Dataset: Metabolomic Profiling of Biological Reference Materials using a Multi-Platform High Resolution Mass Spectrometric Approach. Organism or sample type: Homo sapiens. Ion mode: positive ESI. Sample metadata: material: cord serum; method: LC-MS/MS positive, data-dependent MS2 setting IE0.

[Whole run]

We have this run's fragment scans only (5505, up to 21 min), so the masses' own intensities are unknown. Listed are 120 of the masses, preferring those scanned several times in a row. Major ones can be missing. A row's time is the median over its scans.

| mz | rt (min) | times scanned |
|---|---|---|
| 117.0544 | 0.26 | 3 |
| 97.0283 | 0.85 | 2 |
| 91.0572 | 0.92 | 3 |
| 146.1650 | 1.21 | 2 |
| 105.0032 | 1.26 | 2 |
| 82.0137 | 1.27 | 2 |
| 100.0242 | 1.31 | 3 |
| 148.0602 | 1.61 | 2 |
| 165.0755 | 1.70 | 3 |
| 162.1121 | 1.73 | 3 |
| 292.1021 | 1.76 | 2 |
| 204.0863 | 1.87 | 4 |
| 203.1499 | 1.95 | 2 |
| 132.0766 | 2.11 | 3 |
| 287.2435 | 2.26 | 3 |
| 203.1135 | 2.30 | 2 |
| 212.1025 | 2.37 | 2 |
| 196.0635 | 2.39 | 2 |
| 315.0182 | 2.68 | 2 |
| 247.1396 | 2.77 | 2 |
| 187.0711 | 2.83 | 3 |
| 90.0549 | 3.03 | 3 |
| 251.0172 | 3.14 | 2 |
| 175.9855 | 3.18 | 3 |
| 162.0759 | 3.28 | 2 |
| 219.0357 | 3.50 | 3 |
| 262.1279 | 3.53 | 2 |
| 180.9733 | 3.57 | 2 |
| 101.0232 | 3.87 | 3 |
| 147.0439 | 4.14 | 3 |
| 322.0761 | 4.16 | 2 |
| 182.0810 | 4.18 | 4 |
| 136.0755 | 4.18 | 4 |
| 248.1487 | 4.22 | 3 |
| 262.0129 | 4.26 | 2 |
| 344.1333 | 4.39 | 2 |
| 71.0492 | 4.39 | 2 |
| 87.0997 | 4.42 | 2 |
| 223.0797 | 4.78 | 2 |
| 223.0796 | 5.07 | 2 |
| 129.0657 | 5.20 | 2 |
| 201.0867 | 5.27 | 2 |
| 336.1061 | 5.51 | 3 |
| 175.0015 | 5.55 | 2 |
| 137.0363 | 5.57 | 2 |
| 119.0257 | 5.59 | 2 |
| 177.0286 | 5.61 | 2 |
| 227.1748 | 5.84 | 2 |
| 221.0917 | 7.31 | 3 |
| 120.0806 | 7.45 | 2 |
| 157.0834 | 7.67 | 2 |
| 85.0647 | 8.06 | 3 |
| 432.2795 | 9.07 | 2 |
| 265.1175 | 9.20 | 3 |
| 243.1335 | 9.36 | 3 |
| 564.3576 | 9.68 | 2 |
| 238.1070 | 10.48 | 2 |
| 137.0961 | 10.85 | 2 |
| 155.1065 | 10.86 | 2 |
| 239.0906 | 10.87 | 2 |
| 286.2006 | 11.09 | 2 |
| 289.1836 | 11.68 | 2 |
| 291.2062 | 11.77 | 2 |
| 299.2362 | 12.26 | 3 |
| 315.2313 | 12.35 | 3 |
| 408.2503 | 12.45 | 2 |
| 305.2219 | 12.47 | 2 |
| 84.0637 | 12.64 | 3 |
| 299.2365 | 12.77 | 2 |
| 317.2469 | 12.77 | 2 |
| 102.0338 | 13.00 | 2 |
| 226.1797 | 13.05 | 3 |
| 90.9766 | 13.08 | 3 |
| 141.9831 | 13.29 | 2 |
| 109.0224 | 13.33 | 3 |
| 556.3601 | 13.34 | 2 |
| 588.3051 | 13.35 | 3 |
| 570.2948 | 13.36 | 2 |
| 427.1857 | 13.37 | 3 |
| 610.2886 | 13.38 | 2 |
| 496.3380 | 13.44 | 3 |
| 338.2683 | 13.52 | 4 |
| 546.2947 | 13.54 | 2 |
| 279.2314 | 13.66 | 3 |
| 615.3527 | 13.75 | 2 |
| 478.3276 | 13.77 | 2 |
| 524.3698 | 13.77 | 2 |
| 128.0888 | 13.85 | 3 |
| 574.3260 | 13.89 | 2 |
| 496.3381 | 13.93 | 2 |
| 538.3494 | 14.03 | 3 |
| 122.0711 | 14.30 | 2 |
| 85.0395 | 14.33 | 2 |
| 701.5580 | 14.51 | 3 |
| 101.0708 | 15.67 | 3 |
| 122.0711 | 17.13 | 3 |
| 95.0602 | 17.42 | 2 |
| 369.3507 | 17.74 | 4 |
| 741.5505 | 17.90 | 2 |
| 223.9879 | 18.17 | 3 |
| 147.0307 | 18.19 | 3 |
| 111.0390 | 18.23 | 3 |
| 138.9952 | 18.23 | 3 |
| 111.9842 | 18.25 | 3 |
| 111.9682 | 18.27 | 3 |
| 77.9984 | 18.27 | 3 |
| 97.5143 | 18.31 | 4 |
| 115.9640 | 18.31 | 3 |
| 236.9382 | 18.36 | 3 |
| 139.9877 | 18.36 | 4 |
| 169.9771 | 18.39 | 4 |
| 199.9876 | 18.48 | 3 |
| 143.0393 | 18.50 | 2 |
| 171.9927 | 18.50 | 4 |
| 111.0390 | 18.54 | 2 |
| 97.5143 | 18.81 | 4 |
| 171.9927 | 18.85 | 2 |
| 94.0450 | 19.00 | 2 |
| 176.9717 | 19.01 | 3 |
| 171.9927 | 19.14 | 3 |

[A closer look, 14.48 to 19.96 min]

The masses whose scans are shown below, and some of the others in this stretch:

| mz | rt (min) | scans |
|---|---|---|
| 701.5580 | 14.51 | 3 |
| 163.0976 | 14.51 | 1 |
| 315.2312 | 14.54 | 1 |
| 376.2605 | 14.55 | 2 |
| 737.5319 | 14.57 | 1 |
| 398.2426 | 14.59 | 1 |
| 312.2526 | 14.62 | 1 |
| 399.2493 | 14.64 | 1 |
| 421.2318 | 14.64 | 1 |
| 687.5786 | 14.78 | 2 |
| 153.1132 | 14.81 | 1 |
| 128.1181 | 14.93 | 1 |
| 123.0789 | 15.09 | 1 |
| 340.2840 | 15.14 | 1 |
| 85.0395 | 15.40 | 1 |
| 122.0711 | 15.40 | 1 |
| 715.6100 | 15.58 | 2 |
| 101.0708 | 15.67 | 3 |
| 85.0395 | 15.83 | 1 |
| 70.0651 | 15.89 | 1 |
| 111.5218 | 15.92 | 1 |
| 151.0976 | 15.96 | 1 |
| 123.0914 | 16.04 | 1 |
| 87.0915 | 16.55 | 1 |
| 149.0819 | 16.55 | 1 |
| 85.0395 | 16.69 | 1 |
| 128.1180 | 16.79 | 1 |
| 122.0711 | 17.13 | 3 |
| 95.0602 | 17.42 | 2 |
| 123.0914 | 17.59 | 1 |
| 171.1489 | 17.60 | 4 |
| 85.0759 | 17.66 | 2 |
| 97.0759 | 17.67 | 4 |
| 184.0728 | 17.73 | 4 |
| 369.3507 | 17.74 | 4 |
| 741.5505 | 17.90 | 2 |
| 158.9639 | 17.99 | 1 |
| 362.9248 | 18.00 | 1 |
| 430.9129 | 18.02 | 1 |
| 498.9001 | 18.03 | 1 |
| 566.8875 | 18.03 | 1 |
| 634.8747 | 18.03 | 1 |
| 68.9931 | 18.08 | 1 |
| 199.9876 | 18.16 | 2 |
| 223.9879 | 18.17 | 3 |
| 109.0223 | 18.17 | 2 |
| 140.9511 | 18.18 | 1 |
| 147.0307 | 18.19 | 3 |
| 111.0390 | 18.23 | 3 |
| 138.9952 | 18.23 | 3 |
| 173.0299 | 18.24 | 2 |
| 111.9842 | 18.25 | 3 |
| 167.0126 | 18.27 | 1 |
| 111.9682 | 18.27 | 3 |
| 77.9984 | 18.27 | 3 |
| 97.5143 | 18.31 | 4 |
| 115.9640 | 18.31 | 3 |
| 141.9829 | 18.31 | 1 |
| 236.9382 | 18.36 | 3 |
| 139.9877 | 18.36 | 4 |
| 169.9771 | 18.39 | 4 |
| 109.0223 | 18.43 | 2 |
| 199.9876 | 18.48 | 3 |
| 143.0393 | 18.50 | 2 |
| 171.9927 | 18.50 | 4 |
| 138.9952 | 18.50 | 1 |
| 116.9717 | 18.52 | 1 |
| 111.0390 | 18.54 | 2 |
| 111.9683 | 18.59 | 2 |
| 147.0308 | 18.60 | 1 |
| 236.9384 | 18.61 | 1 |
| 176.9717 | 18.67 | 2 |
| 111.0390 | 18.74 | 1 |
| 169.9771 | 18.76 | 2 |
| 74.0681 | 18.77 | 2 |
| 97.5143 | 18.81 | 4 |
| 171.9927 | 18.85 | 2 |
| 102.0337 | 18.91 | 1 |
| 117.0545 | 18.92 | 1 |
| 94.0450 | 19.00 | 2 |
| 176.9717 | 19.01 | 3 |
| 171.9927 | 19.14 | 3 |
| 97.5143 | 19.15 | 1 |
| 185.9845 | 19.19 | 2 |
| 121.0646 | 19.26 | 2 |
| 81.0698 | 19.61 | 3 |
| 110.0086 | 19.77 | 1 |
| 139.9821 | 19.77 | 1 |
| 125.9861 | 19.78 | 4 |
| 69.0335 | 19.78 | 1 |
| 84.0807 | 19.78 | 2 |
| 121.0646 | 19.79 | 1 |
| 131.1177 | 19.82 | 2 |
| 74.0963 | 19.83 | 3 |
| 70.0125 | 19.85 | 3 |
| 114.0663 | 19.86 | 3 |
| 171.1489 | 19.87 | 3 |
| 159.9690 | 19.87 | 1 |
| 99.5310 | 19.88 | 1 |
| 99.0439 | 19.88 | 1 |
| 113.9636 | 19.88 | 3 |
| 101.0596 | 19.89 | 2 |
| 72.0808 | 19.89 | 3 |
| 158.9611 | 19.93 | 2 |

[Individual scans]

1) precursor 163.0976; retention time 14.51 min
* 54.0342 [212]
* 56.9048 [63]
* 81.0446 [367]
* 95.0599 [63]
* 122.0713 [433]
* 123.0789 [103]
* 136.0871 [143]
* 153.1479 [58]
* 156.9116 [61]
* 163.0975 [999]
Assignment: Ion formula C8H11N4+; adduct and structure open. Confidence 1.00.
Peaks: 54.0342 = C3H4N+ | 81.0446 = C4H5N2+ (loss of C4H6N2) | 95.0599 = C5H7N2+ (loss of C3H4N2) | 122.0713 = C6H8N3+ (loss of C2H3N) | 123.0789 = C6H9N3+• | 136.0871 = C7H10N3+ (loss of HCN) | 163.0975 = C8H11N4+ precursor

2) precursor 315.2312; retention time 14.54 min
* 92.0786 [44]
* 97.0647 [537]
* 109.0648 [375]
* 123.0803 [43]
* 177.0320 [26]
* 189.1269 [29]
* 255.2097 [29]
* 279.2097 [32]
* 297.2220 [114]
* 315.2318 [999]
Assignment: [M+H]+ of progesterone (C21H30O2); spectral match. CC(=O)C1CCC2C3CCC4=CC(=O)CCC4(C)C3CCC12C Ambiguous: CC(=O)C1CCC2C3CC=C4CC(=O)CCC4(C)C3CCC12C fits too. Belongs to Lipids and lipid-like molecules / Steroids and steroid derivatives.
Peaks: 97.0647 = C6H9O+ | 109.0648 = C7H9O+ | 123.0803 = C8H11O+ | 279.2097 = C21H27+ (loss of 2 H2O) | 297.2220 = C21H29O+ (loss of H2O) | 315.2318 = C21H31O2+ precursor

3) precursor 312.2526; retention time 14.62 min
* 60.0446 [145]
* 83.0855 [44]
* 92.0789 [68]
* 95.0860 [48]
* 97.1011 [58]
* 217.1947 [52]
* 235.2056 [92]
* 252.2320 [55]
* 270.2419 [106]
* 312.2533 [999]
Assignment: Ion formula C18H34NO3+; adduct and structure open. Confidence 1.00.
Peaks: 60.0446 = C2H6NO+ | 83.0855 = C6H11+ | 95.0860 = C7H11+ | 97.1011 = C7H13+ | 217.1947 = C16H25+ | 235.2056 = C16H27O+ (loss of C2H7NO2) | 252.2320 = C16H30NO+ (loss of C2H4O2) | 270.2419 = C16H32NO2+ (loss of C2H2O) | 312.2533 = C18H34NO3+ precursor

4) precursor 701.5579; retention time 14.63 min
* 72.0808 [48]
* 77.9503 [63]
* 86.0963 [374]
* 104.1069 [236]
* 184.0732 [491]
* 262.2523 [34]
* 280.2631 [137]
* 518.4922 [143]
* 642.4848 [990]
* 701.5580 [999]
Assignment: Lipid SM 34:2;O2 (C39H77N2O6P, [M+H]+); chains and positions are not fixed. Confidence 0.90.
Peaks: 72.0808 = C4H10N+ | 86.0963 = C5H12N+ | 104.1069 = C5H14NO+ | 184.0732 = C5H15NO4P+ | 280.2631 = C18H34NO+ | 518.4922 = C34H64NO2+ | 642.4848 = C36H69NO6P+ (loss of C3H9N) | 701.5580 = C39H78N2O6P+ precursor

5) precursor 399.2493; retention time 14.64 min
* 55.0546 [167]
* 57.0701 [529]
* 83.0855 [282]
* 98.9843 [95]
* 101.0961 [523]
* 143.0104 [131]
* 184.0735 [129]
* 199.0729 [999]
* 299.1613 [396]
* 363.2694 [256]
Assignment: C18H39O7P, seen as [M+H]+; assigned to Tri(butoxyethyl)phosphate, CCCCOCCOP(=O)(OCCOCCCC)OCCOCCCC. Confidence 0.96. Likely class: Organic phosphoric acids and derivatives.
Structure candidates for C18H39O7P [M+H]+, most likely first: 0.96 Tri(butoxyethyl)phosphate, CCCCOCCOP(=O)(OCCOCCCC)OCCOCCCC | 0.04 not listed
Peaks: 55.0546 = C4H7+ | 57.0701 = C4H9+ (piece *CCCC) | 83.0855 = C6H11+ | 98.9843 = H4O4P+ | 101.0961 = C6H13O+ (piece *CCOCCCC) | 143.0104 = C2H8O5P+ | 199.0729 = C6H16O5P+ | 299.1613 = C12H28O6P+ (piece *OP(=O)(OCCOCCCC)OCCOCCCC)

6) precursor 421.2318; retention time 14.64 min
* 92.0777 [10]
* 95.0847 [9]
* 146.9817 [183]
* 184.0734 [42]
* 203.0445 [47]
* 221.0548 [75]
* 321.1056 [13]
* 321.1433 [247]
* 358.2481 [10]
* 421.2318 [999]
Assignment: Appears at about the same time as scan 5, and together they fit one molecule, C18H39O7P, as [M+H]+ there and [M+Na]+ here. That would make the ion C18H39NaO7P+.
Structure candidates for C18H39O7P [M+Na]+, most likely first: 0.17 Tri(butoxyethyl)phosphate, CCCCOCCOP(=O)(OCCOCCCC)OCCOCCCC | 0.83 not listed
Peaks: 146.9817 = C2H5NaO4P+ | 203.0445 = C6H13NaO4P+ | 221.0548 = C6H15NaO5P+ | 321.1433 = C12H27NaO6P+ | 421.2318 = C18H39NaO7P+ precursor

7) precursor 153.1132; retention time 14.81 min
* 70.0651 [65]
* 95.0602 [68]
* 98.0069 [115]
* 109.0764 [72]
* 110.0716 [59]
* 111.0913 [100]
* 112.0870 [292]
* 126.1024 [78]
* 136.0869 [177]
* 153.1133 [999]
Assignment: Ion formula C7H13N4+; adduct and structure open. Confidence 0.99.
Peaks: 70.0651 = C4H8N+ (loss of C3H5N3) | 95.0602 = C5H7N2+ (loss of C2H6N2) | 109.0764 = C6H9N2+ (loss of CH4N2) | 110.0716 = C5H8N3+ (loss of C2H5N) | 111.0913 = C6H11N2+ (loss of CH2N2) | 112.0870 = C5H10N3+ (loss of C2H3N) | 126.1024 = C6H12N3+ (loss of HCN) | 136.0869 = C7H10N3+ (loss of NH3) | 153.1133 = C7H13N4+ precursor

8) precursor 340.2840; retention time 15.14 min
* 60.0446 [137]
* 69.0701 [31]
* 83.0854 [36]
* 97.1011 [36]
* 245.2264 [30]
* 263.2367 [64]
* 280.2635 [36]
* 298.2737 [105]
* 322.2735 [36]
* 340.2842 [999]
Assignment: Ion C20H38NO3+, likely [M+H]+ of C20H37NO3; structure open. Confidence 0.77. Likely class: Fatty Acyls.
Peaks: 60.0446 = C2H6NO+ | 69.0701 = C5H9+ | 83.0854 = C6H11+ | 97.1011 = C7H13+ | 245.2264 = C18H29+ | 263.2367 = C18H31O+ (loss of C2H7NO2) | 280.2635 = C18H34NO+ (loss of C2H4O2) | 298.2737 = C18H36NO2+ (loss of C2H2O) | 322.2735 = C20H36NO2+ (loss of H2O) | 340.2842 = C20H38NO3+ precursor

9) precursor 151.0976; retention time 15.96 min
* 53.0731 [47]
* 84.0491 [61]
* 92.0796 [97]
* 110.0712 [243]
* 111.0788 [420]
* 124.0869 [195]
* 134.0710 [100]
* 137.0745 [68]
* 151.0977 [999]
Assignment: Ion formula C7H11N4+; adduct and structure open. Confidence 1.00.
Peaks: 110.0712 = C5H8N3+ (loss of C2H3N) | 124.0869 = C6H10N3+ (loss of HCN) | 134.0710 = C7H8N3+ (loss of NH3) | 151.0977 = C7H11N4+ precursor

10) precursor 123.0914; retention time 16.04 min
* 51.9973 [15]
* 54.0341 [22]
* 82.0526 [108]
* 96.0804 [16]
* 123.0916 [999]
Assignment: Ion C7H11N2+, likely [M+H]+ of C7H10N2; structure open. Confidence 0.98.
Structure candidates for C7H10N2 [M+H]+, most likely first: 0.32 2,3,5-Trimethylpyrazine, Cc1cnc(C)c(C)n1 | 0.08 2-methyl-2-prop-2-enylimidazole, C=CCC1(C)N=CC=N1 | 0.60 not listed
Peaks: 54.0341 = C3H4N+ (loss of C4H7N) | 96.0804 = C6H10N+ (loss of HCN) | 123.0916 = C7H11N2+ precursor

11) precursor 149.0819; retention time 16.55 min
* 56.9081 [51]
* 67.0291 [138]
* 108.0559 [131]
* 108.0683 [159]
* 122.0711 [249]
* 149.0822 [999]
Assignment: Ion formula C7H9N4+; adduct and structure open. Confidence 1.00.
Peaks: 67.0291 = C3H3N2+ (loss of C4H6N2) | 108.0559 = C5H6N3+ (loss of C2H3N) | 108.0683 = C6H8N2+• | 122.0711 = C6H8N3+ (loss of HCN) | 149.0822 = C7H9N4+ precursor

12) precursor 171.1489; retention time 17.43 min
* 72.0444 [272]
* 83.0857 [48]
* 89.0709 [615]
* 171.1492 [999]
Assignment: Ion C9H19N2O+, likely [M+H]+ of C9H18N2O; structure open. Confidence 0.90.
Structure candidates for C9H18N2O [M+H]+, most likely first: 0.28 3-Cyclohexyl-1,1-dimethylurea, CN(C)C(=O)NC1CCCCC1 | 0.72 not listed
Peaks: 72.0444 = C3H6NO+ (loss of C6H13N) | 83.0857 = C6H11+ (loss of C3H8N2O) | 89.0709 = C3H9N2O+ (loss of C6H10) | 171.1492 = C9H19N2O+ precursor

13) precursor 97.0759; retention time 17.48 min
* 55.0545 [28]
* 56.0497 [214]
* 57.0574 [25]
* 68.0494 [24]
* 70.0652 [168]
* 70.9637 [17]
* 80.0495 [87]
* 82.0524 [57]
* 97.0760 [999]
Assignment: Ion formula C5H9N2+; adduct and structure open. Confidence 1.00.
Peaks: 55.0545 = C4H7+ (loss of CH2N2) | 56.0497 = C3H6N+ (loss of C2H3N) | 68.0494 = C4H6N+ (loss of CH3N) | 70.0652 = C4H8N+ (loss of HCN) | 80.0495 = C5H6N+ (loss of NH3) | 97.0760 = C5H9N2+ precursor

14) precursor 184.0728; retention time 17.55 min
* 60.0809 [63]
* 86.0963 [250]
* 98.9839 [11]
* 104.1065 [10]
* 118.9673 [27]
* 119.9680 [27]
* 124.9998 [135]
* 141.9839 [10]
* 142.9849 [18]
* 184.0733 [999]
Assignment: Ion formula C5H15NO4P+; adduct and structure open. Confidence 1.00.
Peaks: 60.0809 = C3H10N+ | 86.0963 = C5H12N+ (loss of H3PO4) | 98.9839 = H4O4P+ (loss of C5H11N) | 124.9998 = C2H6O4P+ (loss of C3H9N) | 184.0733 = C5H15NO4P+ precursor

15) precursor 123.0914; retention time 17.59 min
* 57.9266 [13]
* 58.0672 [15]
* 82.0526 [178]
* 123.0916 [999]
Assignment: Ion C7H11N2+, likely [M+H]+ of C7H10N2; structure open. Confidence 0.91.

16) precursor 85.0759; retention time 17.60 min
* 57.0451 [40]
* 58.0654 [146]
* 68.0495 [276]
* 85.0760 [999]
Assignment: Ion formula C4H9N2+; adduct and structure open. Confidence 1.00.
Structure candidates for C4H8N2 [M+H]+, most likely first: 0.23 4-aminobutanenitrile, N#CCCCN | 0.04 3,4-dihydro-2H-pyrrol-5-amine, NC1=NCCC1 | 0.73 not listed
Peaks: 57.0451 = C2H5N2+ (loss of C2H4) | 58.0654 = C3H8N+ (loss of HCN) | 68.0495 = C4H6N+ (loss of NH3) | 85.0760 = C4H9N2+ precursor

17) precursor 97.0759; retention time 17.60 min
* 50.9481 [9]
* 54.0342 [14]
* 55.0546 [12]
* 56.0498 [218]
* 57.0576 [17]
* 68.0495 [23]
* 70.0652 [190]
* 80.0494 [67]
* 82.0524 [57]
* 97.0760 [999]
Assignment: Ion formula C5H9N2+; adduct and structure open. Confidence 1.00.
Peaks: 54.0342 = C3H4N+ (loss of C2H5N) | 55.0546 = C4H7+ (loss of CH2N2) | 56.0498 = C3H6N+ (loss of C2H3N) | 68.0495 = C4H6N+ (loss of CH3N) | 70.0652 = C4H8N+ (loss of HCN) | 80.0494 = C5H6N+ (loss of NH3) | 97.0760 = C5H9N2+ precursor

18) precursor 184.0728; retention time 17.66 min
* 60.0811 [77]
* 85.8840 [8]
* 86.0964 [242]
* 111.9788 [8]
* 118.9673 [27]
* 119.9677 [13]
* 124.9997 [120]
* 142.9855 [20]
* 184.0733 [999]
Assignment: C5H15NO4P, seen as [M]+; assigned to Phosphocholine, C[N+](C)(C)CCOP(=O)([O-])O. Confidence 0.94.
Structure candidates for C5H14NO4P [M]+, most likely first: 0.94 Phosphocholine, C[N+](C)(C)CCOP(=O)([O-])O | 0.06 not listed
Peaks: 60.0811 = C3H10N+ protonated trimethylamine | 86.0964 = C5H12N+ (loss of H3PO4) | 124.9997 = C2H6O4P+ (loss of C3H9N) | 184.0733 = C5H15NO4P+ precursor

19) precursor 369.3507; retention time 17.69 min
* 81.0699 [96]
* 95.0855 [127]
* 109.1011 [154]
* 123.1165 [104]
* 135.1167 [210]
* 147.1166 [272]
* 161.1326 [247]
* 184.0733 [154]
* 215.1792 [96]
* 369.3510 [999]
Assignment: Precursor ion composition C27H45+; no structure assigned.
Peaks: 81.0699 = C6H9+ | 95.0855 = C7H11+ | 109.1011 = C8H13+ | 123.1165 = C9H15+ | 135.1167 = C10H15+ | 147.1166 = C11H15+ | 161.1326 = C12H17+ | 215.1792 = C16H23+ | 369.3510 = C27H45+ precursor

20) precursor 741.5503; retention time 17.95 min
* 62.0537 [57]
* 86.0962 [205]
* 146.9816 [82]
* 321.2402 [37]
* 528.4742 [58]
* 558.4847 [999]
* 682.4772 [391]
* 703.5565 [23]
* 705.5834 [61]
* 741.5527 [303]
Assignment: Ion C39H79N2NaO7P+, likely [M+Na]+ of C39H79N2O7P; structure open. Confidence 0.96. Likely class: Sphingolipids.
Peaks: 86.0962 = C5H12N+ | 146.9816 = C2H5NaO4P+ | 528.4742 = C33H63NNaO2+ | 558.4847 = C34H65NNaO3+ | 682.4772 = C36H70NNaO7P+ (loss of C3H9N) | 741.5527 = C39H79N2NaO7P+ precursor

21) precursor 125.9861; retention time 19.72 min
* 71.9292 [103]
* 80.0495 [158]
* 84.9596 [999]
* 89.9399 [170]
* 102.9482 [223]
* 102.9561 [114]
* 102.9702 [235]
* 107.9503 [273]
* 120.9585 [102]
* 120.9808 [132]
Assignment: Likely inorganic or metal-containing ion. Confidence 0.80.

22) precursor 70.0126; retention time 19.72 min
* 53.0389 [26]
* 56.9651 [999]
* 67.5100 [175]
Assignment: Likely inorganic or metal-containing ion. A better scan would help confirm this. Confidence 0.78.

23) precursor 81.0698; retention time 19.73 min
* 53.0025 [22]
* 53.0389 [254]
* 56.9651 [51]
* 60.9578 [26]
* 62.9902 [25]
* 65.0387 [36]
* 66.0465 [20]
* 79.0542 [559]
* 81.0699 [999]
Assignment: Ion formula C6H9+; adduct and structure open.

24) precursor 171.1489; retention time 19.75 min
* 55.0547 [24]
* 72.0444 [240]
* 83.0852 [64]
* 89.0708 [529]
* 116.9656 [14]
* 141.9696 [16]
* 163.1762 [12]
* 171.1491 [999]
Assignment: Ion C9H19N2O+, likely [M+H]+ of C9H18N2O; structure open. Confidence 0.90.
Structure candidates for C9H18N2O [M+H]+, most likely first: 0.28 3-Cyclohexyl-1,1-dimethylurea, CN(C)C(=O)NC1CCCCC1 | 0.72 not listed
Peaks: 55.0547 = C4H7+ | 72.0444 = C3H6NO+ (loss of C6H13N) | 83.0852 = C6H11+ (loss of C3H8N2O) | 89.0708 = C3H9N2O+ (loss of C6H10) | 171.1491 = C9H19N2O+ precursor

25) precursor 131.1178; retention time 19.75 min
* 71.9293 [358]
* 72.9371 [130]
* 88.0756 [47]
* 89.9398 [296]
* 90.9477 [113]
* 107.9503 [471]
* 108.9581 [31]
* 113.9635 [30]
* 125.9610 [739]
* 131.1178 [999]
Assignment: Ion formula C6H15N2O+; adduct and structure open. Much of the strong signal is not assigned to this ion.

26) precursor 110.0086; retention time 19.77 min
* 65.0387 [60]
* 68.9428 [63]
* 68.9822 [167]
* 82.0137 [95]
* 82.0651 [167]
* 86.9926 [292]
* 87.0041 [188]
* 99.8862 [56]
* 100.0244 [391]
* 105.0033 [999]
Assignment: Reads as magnesium adduct ion (MgC3H4NO2+). Confidence 0.96.

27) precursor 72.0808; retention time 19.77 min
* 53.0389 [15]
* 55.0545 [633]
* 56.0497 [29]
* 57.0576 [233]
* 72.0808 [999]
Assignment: Ion C4H10N+, likely [M+H]+ of C4H9N; structure open. Confidence 0.92.
Structure candidates, most likely first: 0.12 Pyrrolidine, C1CCNC1 as [M+H]+ | 0.05 1-amino-2-methylpropan-2-ol, CC(C)(O)CN as [M+H-H2O]+ | 0.83 not listed
Peaks: 55.0545 = C4H7+ (loss of NH3) | 56.0497 = C3H6N+ (loss of CH4) | 72.0808 = C4H10N+ precursor

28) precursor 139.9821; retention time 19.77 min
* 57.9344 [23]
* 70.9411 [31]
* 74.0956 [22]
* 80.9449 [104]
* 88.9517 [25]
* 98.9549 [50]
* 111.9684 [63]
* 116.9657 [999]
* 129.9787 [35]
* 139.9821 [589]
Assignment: Likely inorganic or metal-containing ion. Confidence 0.80.

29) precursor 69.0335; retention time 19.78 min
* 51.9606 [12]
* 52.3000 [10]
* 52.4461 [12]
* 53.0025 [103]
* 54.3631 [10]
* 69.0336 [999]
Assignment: Ion formula C4H5O+; adduct and structure open. Another ion of the same compound would help confirm this. Confidence 0.92.
Peaks: 53.0025 = C3HO+ (loss of CH4) | 69.0336 = C4H5O+ precursor

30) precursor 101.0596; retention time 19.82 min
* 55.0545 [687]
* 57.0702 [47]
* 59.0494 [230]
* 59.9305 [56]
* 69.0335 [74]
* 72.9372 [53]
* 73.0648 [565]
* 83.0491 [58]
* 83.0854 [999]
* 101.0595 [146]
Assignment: Ion C5H9O2+, likely [M+H]+ of C5H8O2; structure open. Confidence 0.99.
Structure candidates for C5H8O2 [M+H]+, most likely first: 0.20 Methyl methacrylate, C=C(C)C(=O)OC | 0.05 Tiglic acid, CC=C(C)C(=O)O | 0.75 not listed
Peaks: 55.0545 = C4H7+ (loss of CH2O2) | 57.0702 = C4H9+ (loss of CO2) | 59.0494 = C3H7O+ (loss of C2H2O) | 69.0335 = C4H5O+ (loss of CH4O) | 73.0648 = C4H9O+ (loss of CO) | 83.0491 = C5H7O+ (loss of H2O) | 101.0595 = C5H9O2+ precursor

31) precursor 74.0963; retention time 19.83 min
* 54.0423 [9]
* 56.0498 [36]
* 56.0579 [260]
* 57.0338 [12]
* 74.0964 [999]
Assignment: Ion formula C4H12N+; adduct and structure open.

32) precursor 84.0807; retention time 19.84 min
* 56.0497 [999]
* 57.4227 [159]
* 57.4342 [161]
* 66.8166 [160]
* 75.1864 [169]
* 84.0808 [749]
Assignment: Ion C5H10N+, likely [M+H]+ of C5H9N; structure open. A better scan would help confirm this. Confidence 0.90.
Structure candidates for C5H9N [M+H]+, most likely first: 0.12 2-Methylbutyronitrile, CCC(C)C#N | 0.04 1-methyl-1-azaspiro[2.2]pentane, CN1CC12CC2 | 0.84 not listed
Peaks: 56.0497 = C3H6N+ (loss of C2H4) | 84.0808 = C5H10N+ precursor

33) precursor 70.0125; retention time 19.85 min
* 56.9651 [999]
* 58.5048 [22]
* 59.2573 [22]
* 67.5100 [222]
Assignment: Likely inorganic or metal-containing ion. A better scan would help confirm this. Confidence 0.78.

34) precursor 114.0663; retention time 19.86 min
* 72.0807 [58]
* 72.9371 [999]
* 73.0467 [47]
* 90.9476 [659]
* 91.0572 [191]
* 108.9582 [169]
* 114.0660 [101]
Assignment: Tentative composition C4H8N3O+. This spectrum alone may not be enough to confirm it. Much of the strong signal is not assigned to this ion.

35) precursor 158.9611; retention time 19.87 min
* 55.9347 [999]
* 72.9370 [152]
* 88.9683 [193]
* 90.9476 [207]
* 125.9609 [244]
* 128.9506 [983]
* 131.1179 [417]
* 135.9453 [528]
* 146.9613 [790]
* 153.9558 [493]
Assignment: Likely inorganic or metal-containing ion. Confidence 0.80.

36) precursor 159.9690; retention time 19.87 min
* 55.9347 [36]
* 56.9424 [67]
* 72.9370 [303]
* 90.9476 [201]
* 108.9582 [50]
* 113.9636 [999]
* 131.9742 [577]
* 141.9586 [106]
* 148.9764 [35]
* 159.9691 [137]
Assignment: Likely inorganic or metal-containing ion. Confidence 0.80.

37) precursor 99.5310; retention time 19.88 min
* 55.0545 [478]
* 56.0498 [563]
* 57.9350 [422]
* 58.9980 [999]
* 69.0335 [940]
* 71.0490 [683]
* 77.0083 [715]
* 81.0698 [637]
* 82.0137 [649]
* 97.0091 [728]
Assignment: No annotation.

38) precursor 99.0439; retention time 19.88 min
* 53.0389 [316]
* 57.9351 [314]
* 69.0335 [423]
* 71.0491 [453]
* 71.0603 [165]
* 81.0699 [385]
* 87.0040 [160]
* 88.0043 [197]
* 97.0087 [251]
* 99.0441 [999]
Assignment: Ion formula C5H7O2+; adduct and structure open.

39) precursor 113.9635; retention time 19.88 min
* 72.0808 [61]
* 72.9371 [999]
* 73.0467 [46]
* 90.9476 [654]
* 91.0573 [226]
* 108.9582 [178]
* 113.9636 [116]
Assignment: Reads as iron adduct ion (FeC2H4NO+). Confidence 0.97.

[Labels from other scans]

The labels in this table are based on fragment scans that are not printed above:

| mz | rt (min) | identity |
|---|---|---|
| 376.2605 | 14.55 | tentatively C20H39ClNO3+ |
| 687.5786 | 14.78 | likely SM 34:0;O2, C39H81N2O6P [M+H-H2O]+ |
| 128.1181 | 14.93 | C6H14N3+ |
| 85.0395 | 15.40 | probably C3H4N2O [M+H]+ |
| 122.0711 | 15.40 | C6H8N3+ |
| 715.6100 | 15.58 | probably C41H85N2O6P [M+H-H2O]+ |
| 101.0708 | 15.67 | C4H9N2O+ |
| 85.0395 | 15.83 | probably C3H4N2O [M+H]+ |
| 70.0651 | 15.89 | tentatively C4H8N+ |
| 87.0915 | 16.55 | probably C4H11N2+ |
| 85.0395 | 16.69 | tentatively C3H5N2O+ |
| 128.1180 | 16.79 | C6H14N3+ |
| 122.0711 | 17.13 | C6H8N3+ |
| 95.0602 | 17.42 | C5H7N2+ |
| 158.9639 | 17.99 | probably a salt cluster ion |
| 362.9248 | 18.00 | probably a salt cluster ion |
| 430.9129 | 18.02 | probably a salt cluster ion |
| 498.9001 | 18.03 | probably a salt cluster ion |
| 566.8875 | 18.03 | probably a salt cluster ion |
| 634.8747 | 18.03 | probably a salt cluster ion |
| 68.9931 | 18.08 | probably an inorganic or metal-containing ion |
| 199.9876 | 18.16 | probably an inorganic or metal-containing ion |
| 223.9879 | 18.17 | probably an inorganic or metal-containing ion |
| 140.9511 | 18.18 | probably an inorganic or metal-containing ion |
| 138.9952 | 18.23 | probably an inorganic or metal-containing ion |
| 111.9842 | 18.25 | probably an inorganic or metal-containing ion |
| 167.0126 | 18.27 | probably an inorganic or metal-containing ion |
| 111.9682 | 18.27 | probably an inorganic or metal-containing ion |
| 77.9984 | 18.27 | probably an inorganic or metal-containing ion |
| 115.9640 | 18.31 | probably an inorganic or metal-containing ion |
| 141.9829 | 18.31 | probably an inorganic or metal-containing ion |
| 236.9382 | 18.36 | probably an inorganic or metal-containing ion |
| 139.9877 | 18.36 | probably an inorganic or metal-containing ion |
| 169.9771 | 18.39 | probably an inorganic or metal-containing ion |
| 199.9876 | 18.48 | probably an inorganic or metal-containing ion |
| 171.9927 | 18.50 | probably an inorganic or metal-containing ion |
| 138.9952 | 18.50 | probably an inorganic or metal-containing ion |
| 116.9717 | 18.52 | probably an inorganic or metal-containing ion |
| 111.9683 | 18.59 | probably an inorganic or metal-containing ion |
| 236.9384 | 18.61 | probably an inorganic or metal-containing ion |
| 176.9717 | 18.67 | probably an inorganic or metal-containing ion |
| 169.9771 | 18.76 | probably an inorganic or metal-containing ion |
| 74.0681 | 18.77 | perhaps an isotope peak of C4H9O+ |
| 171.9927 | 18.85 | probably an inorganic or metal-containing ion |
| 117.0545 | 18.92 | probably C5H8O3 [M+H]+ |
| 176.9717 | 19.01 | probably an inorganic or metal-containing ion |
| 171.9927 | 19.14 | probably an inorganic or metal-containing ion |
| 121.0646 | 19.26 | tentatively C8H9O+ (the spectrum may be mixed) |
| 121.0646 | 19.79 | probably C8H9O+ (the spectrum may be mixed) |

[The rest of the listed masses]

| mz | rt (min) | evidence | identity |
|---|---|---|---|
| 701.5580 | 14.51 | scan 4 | SM 34:2;O2, C39H77N2O6P [M+H]+ |
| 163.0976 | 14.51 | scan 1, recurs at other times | C8H11N4+ (perhaps background, or a peak's tail) |
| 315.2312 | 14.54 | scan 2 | putatively progesterone or an isomer, C21H30O2 [M+H]+ |
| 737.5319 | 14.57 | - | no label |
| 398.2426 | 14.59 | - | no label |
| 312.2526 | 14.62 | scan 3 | C18H34NO3+ |
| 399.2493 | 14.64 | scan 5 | Tri(butoxyethyl)phosphate, C18H39O7P [M+H]+, usually a lab contaminant |
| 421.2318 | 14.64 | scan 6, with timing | probably [M+Na]+ of the molecule that gives 399.2493 (Tri(butoxyethyl)phosphate), usually a lab contaminant |
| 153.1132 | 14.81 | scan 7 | C7H13N4+ |
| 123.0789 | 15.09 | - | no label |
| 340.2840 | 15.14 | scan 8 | probably C20H37NO3 [M+H]+ |
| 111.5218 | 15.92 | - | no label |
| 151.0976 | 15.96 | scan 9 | C7H11N4+ |
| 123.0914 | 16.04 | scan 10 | probably C7H10N2 [M+H]+ |
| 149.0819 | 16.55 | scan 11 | C7H9N4+ |
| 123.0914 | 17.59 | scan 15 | probably C7H10N2 [M+H]+ |
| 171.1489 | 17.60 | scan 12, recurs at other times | probably C9H18N2O [M+H]+ (perhaps background, or a peak's tail) |
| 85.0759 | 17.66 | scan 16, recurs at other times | C4H9N2+ (perhaps background, or a peak's tail) |
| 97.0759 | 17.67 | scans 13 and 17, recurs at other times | C5H9N2+ (perhaps background, or a peak's tail) |
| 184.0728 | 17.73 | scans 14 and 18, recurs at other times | Phosphocholine, C5H15NO4P [M]+ (perhaps background, or a peak's tail) |
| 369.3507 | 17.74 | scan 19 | C27H45+ |
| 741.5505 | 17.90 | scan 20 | probably C39H79N2O7P [M+Na]+ |
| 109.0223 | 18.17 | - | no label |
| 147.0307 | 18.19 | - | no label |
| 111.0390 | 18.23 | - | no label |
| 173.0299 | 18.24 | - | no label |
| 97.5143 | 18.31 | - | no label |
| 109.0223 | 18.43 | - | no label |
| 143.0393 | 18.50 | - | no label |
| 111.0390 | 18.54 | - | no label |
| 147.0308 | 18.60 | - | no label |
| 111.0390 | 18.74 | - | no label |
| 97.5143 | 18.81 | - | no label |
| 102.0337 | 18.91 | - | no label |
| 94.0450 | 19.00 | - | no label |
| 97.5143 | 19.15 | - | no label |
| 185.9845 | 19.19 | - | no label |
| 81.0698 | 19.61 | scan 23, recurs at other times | probably C6H9+ (perhaps background, or a peak's tail) |
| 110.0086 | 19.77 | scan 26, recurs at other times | probably a magnesium adduct ion (perhaps background, or a peak's tail) |
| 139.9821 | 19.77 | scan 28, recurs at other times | probably an inorganic or metal-containing ion (perhaps background, or a peak's tail) |
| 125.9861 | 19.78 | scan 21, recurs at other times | probably an inorganic or metal-containing ion (perhaps background, or a peak's tail) |
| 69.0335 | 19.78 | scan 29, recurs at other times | probably C4H5O+ (perhaps background, or a peak's tail) |
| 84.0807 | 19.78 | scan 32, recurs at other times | probably C5H9N [M+H]+ (perhaps background, or a peak's tail) |
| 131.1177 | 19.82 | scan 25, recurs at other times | probably C6H15N2O+ (the spectrum may be mixed) (perhaps background, or a peak's tail) |
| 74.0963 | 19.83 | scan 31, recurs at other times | probably C4H12N+ (perhaps background, or a peak's tail) |
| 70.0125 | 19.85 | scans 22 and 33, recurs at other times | probably an inorganic or metal-containing ion (perhaps background, or a peak's tail) |
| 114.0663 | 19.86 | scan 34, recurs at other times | tentatively C4H8N3O+ (the spectrum may be mixed) (perhaps background, or a peak's tail) |
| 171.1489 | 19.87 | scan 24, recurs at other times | probably C9H18N2O [M+H]+ (perhaps background, or a peak's tail) |
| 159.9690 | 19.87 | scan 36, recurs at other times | probably an inorganic or metal-containing ion (perhaps background, or a peak's tail) |
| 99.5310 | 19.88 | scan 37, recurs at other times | no label (perhaps background, or a peak's tail) |
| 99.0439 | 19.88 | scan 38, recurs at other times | probably C5H7O2+ (perhaps background, or a peak's tail) |
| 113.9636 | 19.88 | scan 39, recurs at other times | probably an iron adduct ion (perhaps background, or a peak's tail) |
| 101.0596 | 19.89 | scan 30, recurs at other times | probably C5H8O2 [M+H]+ (perhaps background, or a peak's tail) |
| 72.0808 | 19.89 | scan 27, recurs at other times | probably C4H9N [M+H]+ (perhaps background, or a peak's tail) |
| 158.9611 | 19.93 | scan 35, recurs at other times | probably an inorganic or metal-containing ion (perhaps background, or a peak's tail) |

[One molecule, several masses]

- At 14.64 min, 2 masses probably come from one molecule, Tri(butoxyethyl)phosphate (C18H39O7P), usually a lab contaminant: 399.2493 [M+H]+ and 421.2318 [M+Na]+.